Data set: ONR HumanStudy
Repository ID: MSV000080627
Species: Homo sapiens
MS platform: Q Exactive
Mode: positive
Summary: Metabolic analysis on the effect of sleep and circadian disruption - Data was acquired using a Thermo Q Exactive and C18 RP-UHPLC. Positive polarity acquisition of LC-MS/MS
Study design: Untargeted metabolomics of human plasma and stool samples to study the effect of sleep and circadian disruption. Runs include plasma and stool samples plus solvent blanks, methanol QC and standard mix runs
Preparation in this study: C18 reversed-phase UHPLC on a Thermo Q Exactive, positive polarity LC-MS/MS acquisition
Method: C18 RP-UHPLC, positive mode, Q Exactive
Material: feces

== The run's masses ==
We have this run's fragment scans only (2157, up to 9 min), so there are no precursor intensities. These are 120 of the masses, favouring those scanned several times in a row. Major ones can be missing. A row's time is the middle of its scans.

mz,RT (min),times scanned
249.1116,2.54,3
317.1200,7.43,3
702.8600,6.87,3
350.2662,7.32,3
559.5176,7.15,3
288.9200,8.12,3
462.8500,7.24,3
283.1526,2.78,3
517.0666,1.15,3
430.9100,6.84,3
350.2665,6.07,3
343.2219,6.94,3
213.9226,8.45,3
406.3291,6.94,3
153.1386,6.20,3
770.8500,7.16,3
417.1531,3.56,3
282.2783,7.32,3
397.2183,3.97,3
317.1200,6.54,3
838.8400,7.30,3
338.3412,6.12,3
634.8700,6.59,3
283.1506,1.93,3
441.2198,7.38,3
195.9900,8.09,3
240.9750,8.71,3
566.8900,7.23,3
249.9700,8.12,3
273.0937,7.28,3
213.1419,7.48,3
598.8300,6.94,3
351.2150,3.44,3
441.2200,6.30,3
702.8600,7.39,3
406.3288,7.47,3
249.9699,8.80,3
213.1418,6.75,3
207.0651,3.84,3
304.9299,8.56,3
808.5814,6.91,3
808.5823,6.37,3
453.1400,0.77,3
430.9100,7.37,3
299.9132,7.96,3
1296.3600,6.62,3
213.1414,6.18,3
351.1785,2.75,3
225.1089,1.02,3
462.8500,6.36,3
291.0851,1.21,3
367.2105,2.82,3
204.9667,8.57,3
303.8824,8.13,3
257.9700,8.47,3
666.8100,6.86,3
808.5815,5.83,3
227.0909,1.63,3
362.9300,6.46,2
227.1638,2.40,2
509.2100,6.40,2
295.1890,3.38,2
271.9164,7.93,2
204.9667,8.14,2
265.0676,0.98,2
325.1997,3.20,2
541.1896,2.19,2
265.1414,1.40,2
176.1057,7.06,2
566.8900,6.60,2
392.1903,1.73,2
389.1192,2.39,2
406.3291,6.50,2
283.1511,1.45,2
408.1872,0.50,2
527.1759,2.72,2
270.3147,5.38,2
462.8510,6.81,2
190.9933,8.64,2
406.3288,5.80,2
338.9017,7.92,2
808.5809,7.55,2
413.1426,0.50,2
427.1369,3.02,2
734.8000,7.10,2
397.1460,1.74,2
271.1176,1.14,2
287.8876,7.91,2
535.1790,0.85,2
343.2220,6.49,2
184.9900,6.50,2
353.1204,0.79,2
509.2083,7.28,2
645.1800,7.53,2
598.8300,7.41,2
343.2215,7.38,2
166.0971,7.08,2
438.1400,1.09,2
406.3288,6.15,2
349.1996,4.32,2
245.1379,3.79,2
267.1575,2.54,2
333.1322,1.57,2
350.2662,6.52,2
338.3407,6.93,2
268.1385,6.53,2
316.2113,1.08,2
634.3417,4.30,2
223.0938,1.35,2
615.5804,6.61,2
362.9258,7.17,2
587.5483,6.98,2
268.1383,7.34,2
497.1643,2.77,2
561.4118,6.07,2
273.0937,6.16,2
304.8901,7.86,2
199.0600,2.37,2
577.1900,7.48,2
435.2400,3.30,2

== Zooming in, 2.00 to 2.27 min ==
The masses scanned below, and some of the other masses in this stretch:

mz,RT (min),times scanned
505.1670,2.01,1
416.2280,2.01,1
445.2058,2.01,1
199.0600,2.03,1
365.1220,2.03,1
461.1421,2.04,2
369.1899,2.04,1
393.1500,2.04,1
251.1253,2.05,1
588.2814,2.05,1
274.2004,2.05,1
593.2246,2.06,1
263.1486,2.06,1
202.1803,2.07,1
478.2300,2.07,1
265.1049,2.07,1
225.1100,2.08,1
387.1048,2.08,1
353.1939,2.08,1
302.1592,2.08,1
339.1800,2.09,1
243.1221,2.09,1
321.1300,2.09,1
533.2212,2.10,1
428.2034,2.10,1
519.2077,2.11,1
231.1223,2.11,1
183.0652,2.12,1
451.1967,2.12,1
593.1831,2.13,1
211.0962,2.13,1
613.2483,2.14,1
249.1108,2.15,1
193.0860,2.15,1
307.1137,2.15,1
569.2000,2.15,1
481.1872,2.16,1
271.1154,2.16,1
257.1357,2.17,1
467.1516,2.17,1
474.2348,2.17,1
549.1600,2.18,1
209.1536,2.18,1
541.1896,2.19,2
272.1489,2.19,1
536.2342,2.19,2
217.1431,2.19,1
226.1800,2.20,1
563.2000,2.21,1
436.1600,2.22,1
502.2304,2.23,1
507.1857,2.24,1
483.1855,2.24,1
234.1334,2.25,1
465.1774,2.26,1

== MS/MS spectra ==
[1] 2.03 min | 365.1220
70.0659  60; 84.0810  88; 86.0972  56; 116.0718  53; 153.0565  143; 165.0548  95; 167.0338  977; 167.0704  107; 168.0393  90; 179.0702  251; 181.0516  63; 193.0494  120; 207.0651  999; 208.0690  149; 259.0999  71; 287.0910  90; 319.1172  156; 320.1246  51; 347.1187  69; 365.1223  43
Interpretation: Assigned product ions: 319.1172 C17H19O6+, 207.0651 C11H11O4+, 179.0702 C10H11O3+, 167.0338 C8H7O4+. Best ion formula, uncertain: C18H21O8+. (p = 0.63)

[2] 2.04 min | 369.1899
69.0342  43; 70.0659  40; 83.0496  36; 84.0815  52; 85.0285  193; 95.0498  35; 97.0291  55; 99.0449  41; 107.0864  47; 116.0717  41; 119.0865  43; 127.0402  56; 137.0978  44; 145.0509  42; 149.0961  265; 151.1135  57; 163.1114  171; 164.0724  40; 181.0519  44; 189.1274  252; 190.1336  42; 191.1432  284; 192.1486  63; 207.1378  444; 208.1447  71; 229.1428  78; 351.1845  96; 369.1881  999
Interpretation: Losses from the precursor: C6H10O5 to 207.1378, C6H12O6 to 189.1274. Small ions: 119.0865 C9H11+, 116.0717 C5H10NO2+, 107.0864 C8H11+, 85.0285 C4H5O2+, 84.0815 C5H10N+.

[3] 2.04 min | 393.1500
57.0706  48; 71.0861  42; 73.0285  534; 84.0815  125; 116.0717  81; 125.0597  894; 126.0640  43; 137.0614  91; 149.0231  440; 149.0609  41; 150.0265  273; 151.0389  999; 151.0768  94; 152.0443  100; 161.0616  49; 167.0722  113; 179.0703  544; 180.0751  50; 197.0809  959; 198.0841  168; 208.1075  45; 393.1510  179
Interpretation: The ion at 197.0809 would be the monomer if this is a proton-bound dimer. Small ions: 116.0717 C5H10NO2+, 84.0815 C5H10N+, 73.0285 C3H5O2+.

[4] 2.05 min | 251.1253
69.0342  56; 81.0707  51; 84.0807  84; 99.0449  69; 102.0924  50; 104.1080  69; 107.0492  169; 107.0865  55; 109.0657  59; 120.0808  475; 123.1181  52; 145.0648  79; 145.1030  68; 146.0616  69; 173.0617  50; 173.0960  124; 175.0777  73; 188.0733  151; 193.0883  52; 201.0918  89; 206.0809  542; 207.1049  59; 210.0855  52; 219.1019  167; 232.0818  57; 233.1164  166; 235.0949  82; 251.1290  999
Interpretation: Losses from the precursor: H2O to 233.1164. Small ions: 120.0808 C8H10N+, 109.0657 C7H9O+, 104.1080 C5H14NO+, 99.0449 C5H7O2+, 84.0807 C5H10N+. Often a marker: 120.0808 (phenylalanine immonium), 84.0807 (lysine or pipecolate immonium); isomers are possible.

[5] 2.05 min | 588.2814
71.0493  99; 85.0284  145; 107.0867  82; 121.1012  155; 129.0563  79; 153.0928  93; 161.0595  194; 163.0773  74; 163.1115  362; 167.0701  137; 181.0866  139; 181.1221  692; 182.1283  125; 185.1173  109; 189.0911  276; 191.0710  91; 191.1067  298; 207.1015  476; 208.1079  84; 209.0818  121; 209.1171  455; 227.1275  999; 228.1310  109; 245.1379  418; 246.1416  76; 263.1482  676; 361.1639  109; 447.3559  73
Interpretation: Best ion formula, uncertain: C24H46NO15+. A better scan would help confirm this. (p = 0.85)

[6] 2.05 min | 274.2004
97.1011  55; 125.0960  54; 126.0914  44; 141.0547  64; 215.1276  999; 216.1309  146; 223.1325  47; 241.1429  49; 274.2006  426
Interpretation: Peaks explained: 215.1276 C11H19O4+, 141.0547 C7H9O3+, 97.1011 C7H13+. Ion C14H28NO4+, likely [M]+ of C14H28NO4; structure open. (p = 0.82).
Possible structures for C14H28NO4 [M]+ (probability): 2-(8-carboxyoctanoyloxy)ethyl-trimethylazanium, C[N+](C)(C)CCOC(=O)CCCCCCCC(=O)O (in silico): 0.11; other: 0.89

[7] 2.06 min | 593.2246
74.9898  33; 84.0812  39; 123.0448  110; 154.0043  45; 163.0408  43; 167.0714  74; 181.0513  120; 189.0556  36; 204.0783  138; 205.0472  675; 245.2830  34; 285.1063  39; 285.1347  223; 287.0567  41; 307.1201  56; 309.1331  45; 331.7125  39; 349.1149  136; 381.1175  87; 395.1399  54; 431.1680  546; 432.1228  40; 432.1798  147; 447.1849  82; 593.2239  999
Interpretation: Best ion formula, uncertain: C27H38NaO13+. A better scan would help confirm this. (p = 0.72)

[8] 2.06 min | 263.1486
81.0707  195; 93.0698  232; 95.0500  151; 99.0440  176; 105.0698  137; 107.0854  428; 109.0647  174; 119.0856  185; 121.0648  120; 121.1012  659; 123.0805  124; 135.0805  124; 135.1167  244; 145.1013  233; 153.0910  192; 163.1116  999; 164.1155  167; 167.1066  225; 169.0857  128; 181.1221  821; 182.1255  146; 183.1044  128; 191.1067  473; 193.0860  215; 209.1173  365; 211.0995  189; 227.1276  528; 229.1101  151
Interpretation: Losses from the precursor: 2 H2O to 227.1276, 3 H2O to 209.1173. Small ions: 145.1013 C11H13+, 135.1167 C10H15+, 121.1012 C9H13+, 107.0854 C8H11+, 93.0698 C7H9+.

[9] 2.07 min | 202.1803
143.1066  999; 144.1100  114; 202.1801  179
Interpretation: [M]+ of C11H24NO2; best candidate, uncertain: Hexanoylcholine, CCCCCC(=O)OCC[N+](C)(C)C. (p = 0.51).
Possible structures for C11H24NO2 [M]+ (probability): Hexanoylcholine, CCCCCC(=O)OCC[N+](C)(C)C: 0.51; other: 0.49

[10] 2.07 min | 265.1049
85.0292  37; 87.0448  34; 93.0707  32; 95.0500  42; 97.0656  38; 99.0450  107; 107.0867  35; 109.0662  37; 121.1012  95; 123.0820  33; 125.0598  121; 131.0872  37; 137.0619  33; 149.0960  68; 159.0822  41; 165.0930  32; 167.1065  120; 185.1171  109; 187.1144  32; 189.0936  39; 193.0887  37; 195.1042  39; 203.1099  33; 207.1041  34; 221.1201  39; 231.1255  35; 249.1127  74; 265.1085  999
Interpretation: Small ions: 121.1012 C9H13+, 99.0450 C5H7O2+, 97.0656 C6H9O+, 95.0500 C6H7O+, 85.0292 C4H5O2+.

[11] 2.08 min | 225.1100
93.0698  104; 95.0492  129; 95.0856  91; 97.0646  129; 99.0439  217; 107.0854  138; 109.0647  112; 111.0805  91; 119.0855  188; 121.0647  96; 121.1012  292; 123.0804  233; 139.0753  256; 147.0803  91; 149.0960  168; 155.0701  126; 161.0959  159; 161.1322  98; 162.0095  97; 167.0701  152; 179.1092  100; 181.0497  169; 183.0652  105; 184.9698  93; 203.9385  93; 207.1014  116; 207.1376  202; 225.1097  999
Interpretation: Small ions: 119.0855 C9H11+, 107.0854 C8H11+, 95.0856 C7H11+, 93.0698 C7H9+.

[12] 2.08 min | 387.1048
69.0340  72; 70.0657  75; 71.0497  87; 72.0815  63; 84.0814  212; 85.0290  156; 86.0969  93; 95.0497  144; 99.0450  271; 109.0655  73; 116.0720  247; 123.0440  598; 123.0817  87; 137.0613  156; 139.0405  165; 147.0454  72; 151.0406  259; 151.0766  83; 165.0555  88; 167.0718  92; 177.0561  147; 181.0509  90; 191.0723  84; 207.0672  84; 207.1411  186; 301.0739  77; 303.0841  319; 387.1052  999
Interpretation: Small ions: 116.0720 C5H10NO2+, 99.0450 C5H7O2+, 86.0969 C5H12N+, 85.0290 C4H5O2+, 84.0814 C5H10N+. Often a marker: 86.0969 (leucine or isoleucine immonium), 84.0814 (lysine or pipecolate immonium); isomers are possible.

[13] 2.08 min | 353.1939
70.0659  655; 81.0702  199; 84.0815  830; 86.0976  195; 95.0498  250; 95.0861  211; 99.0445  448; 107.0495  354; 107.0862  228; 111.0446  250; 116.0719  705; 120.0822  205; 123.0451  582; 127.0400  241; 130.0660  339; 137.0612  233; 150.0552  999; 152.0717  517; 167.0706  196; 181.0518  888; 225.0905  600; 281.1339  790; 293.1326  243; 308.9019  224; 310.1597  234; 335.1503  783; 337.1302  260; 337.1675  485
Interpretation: Small ions: 130.0660 C9H8N+, 123.0451 C7H7O2+, 116.0719 C5H10NO2+, 84.0815 C5H10N+, 70.0659 C4H8N+. Often a marker: 130.0660 (indole methylene), 84.0815 (lysine or pipecolate immonium), 70.0659 (proline immonium); isomers are possible.

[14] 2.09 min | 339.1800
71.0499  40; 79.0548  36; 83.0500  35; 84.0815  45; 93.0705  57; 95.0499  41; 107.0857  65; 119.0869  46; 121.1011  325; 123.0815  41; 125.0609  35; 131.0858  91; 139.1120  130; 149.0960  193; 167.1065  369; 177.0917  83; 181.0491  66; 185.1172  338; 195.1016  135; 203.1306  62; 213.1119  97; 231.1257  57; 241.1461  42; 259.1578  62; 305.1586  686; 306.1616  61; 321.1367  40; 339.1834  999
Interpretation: Small ions: 131.0858 C10H11+, 121.1011 C9H13+, 107.0857 C8H11+, 93.0705 C7H9+, 84.0815 C5H10N+.

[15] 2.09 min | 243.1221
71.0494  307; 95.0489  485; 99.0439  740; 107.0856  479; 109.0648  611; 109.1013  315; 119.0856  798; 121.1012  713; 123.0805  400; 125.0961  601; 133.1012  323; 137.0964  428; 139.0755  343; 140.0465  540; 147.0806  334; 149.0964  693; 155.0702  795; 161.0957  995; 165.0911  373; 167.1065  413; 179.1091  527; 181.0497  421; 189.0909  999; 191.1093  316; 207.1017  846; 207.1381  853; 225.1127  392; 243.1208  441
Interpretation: Fragments: 207.1017 C12H15O3+, 189.0909 C12H13O2+, 161.0957 C11H13O+, 119.0856 C9H11+. Best ion formula, uncertain: C12H19O5+. (p = 0.90)

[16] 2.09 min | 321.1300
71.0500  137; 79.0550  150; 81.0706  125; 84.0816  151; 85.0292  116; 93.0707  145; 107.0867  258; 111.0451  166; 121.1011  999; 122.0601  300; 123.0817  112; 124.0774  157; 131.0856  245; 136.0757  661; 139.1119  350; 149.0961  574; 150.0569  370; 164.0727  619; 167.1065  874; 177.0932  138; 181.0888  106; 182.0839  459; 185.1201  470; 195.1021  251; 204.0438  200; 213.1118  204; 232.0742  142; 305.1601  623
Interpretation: Small ions: 131.0856 C10H11+, 121.1011 C9H13+, 111.0451 C6H7O2+, 107.0867 C8H11+, 84.0816 C5H10N+. Often a marker: 84.0816 (lysine or pipecolate immonium); isomers are possible.

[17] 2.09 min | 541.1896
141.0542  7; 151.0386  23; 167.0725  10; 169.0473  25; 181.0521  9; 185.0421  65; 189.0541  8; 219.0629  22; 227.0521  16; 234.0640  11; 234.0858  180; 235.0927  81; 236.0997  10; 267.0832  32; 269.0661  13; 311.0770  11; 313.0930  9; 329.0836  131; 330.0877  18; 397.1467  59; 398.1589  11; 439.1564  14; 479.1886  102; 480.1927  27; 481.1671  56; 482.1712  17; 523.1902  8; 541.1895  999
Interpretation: Fragments: 479.1886 C22H32NaO10+, 329.0836 C12H18NaO9+, 267.0832 C11H16NaO6+, 235.0927 C11H16NaO4+, 185.0421 C6H10NaO5+, 169.0473 C6H10NaO4+. Ion C23H34NaO13+, likely [M+Na]+ of C23H34O13; structure open. (p = 0.98).
Possible structures for C23H34O13 [M+Na]+ (probability): COc1cc(CCCO)cc(OC)c1OC1OC(COC(=O)CC(C)(O)CC(=O)O)C(O)C(O)C1O (in silico): 0.21; other: 0.79

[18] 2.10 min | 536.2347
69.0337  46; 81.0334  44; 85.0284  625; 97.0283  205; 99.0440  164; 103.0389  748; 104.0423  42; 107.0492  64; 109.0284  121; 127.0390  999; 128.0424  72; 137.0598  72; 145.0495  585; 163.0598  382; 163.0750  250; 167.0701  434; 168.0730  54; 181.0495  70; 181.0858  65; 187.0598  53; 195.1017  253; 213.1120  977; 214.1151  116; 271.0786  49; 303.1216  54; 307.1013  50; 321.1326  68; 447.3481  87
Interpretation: Comes out with scan 17, and the two masses fit one molecule, C23H34O13, as [M+Na]+ there and [M+NH4]+ here. That would make the ion C23H38NO13+.

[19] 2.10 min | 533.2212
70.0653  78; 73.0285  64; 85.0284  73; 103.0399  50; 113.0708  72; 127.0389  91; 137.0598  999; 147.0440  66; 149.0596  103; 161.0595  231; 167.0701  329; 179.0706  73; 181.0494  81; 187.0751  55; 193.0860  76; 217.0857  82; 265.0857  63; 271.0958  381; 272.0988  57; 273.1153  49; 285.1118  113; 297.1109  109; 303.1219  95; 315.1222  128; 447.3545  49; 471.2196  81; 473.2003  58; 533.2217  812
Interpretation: Ion C22H38NaO13+, likely [M+Na]+ of C22H38O13; structure open. Another ion of the same compound would help confirm this. (p = 0.87)

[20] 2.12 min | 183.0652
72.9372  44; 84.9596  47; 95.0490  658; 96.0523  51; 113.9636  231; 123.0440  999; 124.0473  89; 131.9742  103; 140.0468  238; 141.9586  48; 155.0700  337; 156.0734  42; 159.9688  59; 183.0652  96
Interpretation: Neutral losses: CO (carbon monoxide) to 155.0700. Level 2: Syringaldehyde | C9H10O4 | [M+H]+ | COc1cc(C=O)cc(OC)c1O

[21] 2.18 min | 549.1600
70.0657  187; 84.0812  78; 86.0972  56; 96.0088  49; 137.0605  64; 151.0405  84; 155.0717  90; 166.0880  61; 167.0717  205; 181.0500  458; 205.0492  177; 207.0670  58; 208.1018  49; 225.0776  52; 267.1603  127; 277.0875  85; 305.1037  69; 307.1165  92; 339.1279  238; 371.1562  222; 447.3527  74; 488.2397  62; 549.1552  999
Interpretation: Small ions: 96.0088 C4H2NO2+, 86.0972 C5H12N+, 84.0812 C5H10N+, 70.0657 C4H8N+. Often a marker: 84.0812 (lysine or pipecolate immonium), 70.0657 (proline immonium); isomers are possible.

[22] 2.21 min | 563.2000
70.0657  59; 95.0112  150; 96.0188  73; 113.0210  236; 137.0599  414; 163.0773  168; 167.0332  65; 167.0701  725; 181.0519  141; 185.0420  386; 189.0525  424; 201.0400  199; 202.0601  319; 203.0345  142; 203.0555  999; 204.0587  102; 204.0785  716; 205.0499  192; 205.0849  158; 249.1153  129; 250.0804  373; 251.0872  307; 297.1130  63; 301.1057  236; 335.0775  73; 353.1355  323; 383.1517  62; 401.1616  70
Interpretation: Small ions: 70.0657 C4H8N+.

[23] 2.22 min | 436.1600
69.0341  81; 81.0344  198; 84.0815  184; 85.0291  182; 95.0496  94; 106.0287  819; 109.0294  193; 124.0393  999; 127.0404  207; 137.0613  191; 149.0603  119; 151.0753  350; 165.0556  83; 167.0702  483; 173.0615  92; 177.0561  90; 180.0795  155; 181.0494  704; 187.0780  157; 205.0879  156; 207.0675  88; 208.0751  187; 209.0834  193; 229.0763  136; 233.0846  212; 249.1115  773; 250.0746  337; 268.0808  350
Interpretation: Assigned ions: 249.1115 C14H17O4+, 181.0494 C9H9O4+, 124.0393 C6H6NO2+, 106.0287 C6H4NO+. Ion C21H26NO9+, likely [M+H]+ of C21H25NO9; structure open. (p = 0.90)

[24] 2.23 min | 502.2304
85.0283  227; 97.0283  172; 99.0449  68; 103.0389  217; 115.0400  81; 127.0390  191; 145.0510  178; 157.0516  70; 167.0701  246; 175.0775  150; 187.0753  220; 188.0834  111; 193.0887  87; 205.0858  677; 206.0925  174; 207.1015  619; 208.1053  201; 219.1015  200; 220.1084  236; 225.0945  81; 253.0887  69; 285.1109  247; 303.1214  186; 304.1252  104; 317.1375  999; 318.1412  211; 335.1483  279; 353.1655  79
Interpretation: Small ions: 103.0389 C4H7O3+, 99.0449 C5H7O2+, 85.0283 C4H5O2+.

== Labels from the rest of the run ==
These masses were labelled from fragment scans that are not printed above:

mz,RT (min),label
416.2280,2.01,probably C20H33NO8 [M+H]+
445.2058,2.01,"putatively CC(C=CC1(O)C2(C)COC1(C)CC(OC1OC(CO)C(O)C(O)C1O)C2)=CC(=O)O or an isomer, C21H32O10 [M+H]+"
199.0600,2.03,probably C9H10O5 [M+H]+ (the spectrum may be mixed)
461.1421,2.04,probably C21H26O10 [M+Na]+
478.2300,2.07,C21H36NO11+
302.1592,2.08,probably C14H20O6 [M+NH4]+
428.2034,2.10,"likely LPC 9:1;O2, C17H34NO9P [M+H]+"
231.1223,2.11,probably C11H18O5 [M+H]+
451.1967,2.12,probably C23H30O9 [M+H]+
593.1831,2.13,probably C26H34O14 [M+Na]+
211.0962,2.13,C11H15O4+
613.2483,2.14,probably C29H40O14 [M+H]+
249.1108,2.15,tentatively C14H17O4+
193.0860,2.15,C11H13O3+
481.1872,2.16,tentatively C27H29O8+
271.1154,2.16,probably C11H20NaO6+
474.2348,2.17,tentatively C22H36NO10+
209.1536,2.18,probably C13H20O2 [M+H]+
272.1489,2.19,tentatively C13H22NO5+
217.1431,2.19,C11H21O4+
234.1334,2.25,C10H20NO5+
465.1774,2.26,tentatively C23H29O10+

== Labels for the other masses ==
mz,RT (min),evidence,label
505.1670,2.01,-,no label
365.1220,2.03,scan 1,tentatively C18H21O8+
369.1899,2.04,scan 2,no label
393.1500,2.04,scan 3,no label
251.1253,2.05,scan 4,no label
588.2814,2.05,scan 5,tentatively C24H46NO15+
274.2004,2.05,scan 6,probably C14H28NO4 [M]+
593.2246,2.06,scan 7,tentatively C27H38NaO13+
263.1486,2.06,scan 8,no label
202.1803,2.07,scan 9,"tentatively Hexanoylcholine, C11H24NO2 [M]+"
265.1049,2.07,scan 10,no label
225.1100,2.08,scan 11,no label
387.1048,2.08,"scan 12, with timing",probably [2M+Na]+ of the molecule that gives 183.0652 (putatively Syringaldehyde)
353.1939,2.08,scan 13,no label
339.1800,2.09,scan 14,no label
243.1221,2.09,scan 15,tentatively C12H19O5+
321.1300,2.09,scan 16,no label
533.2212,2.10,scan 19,probably C22H38O13 [M+Na]+
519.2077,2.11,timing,probably [M+H]+ of the molecule that gives 536.2342 (C23H34O13)
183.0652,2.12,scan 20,"putatively Syringaldehyde, C9H10O4 [M+H]+"
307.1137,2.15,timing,probably [M+Na]+ of the molecule that gives 302.1592 (C14H20O6)
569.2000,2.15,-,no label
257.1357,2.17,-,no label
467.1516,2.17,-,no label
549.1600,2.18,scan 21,no label
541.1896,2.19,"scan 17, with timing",probably [M+Na]+ of the molecule that gives 536.2342 (C23H34O13)
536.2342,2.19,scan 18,probably C23H34O13 [M+NH4]+
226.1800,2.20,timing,probably [M+NH4]+ of the molecule that gives 209.1536 (C13H20O2)
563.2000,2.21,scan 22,no label
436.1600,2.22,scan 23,probably C21H25NO9 [M+H]+
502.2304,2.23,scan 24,no label
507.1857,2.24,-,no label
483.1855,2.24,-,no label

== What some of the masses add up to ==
- At 2.08 min, 2 masses probably come from one molecule, C14H20O6: 302.1592 [M+NH4]+ and 307.1137 [M+Na]+.
- At 2.12 min, 2 masses probably come from one molecule, putatively Syringaldehyde (C9H10O4): 183.0652 [M+H]+ and 387.1048 [2M+Na]+.
- At 2.18 min, 2 masses probably come from one molecule, C13H20O2: 209.1536 [M+H]+ and 226.1800 [M+NH4]+.
- At 2.19 min, 3 masses probably come from one molecule, C23H34O13: 536.2342 [M+NH4]+, 519.2077 [M+H]+ and 541.1896 [M+Na]+.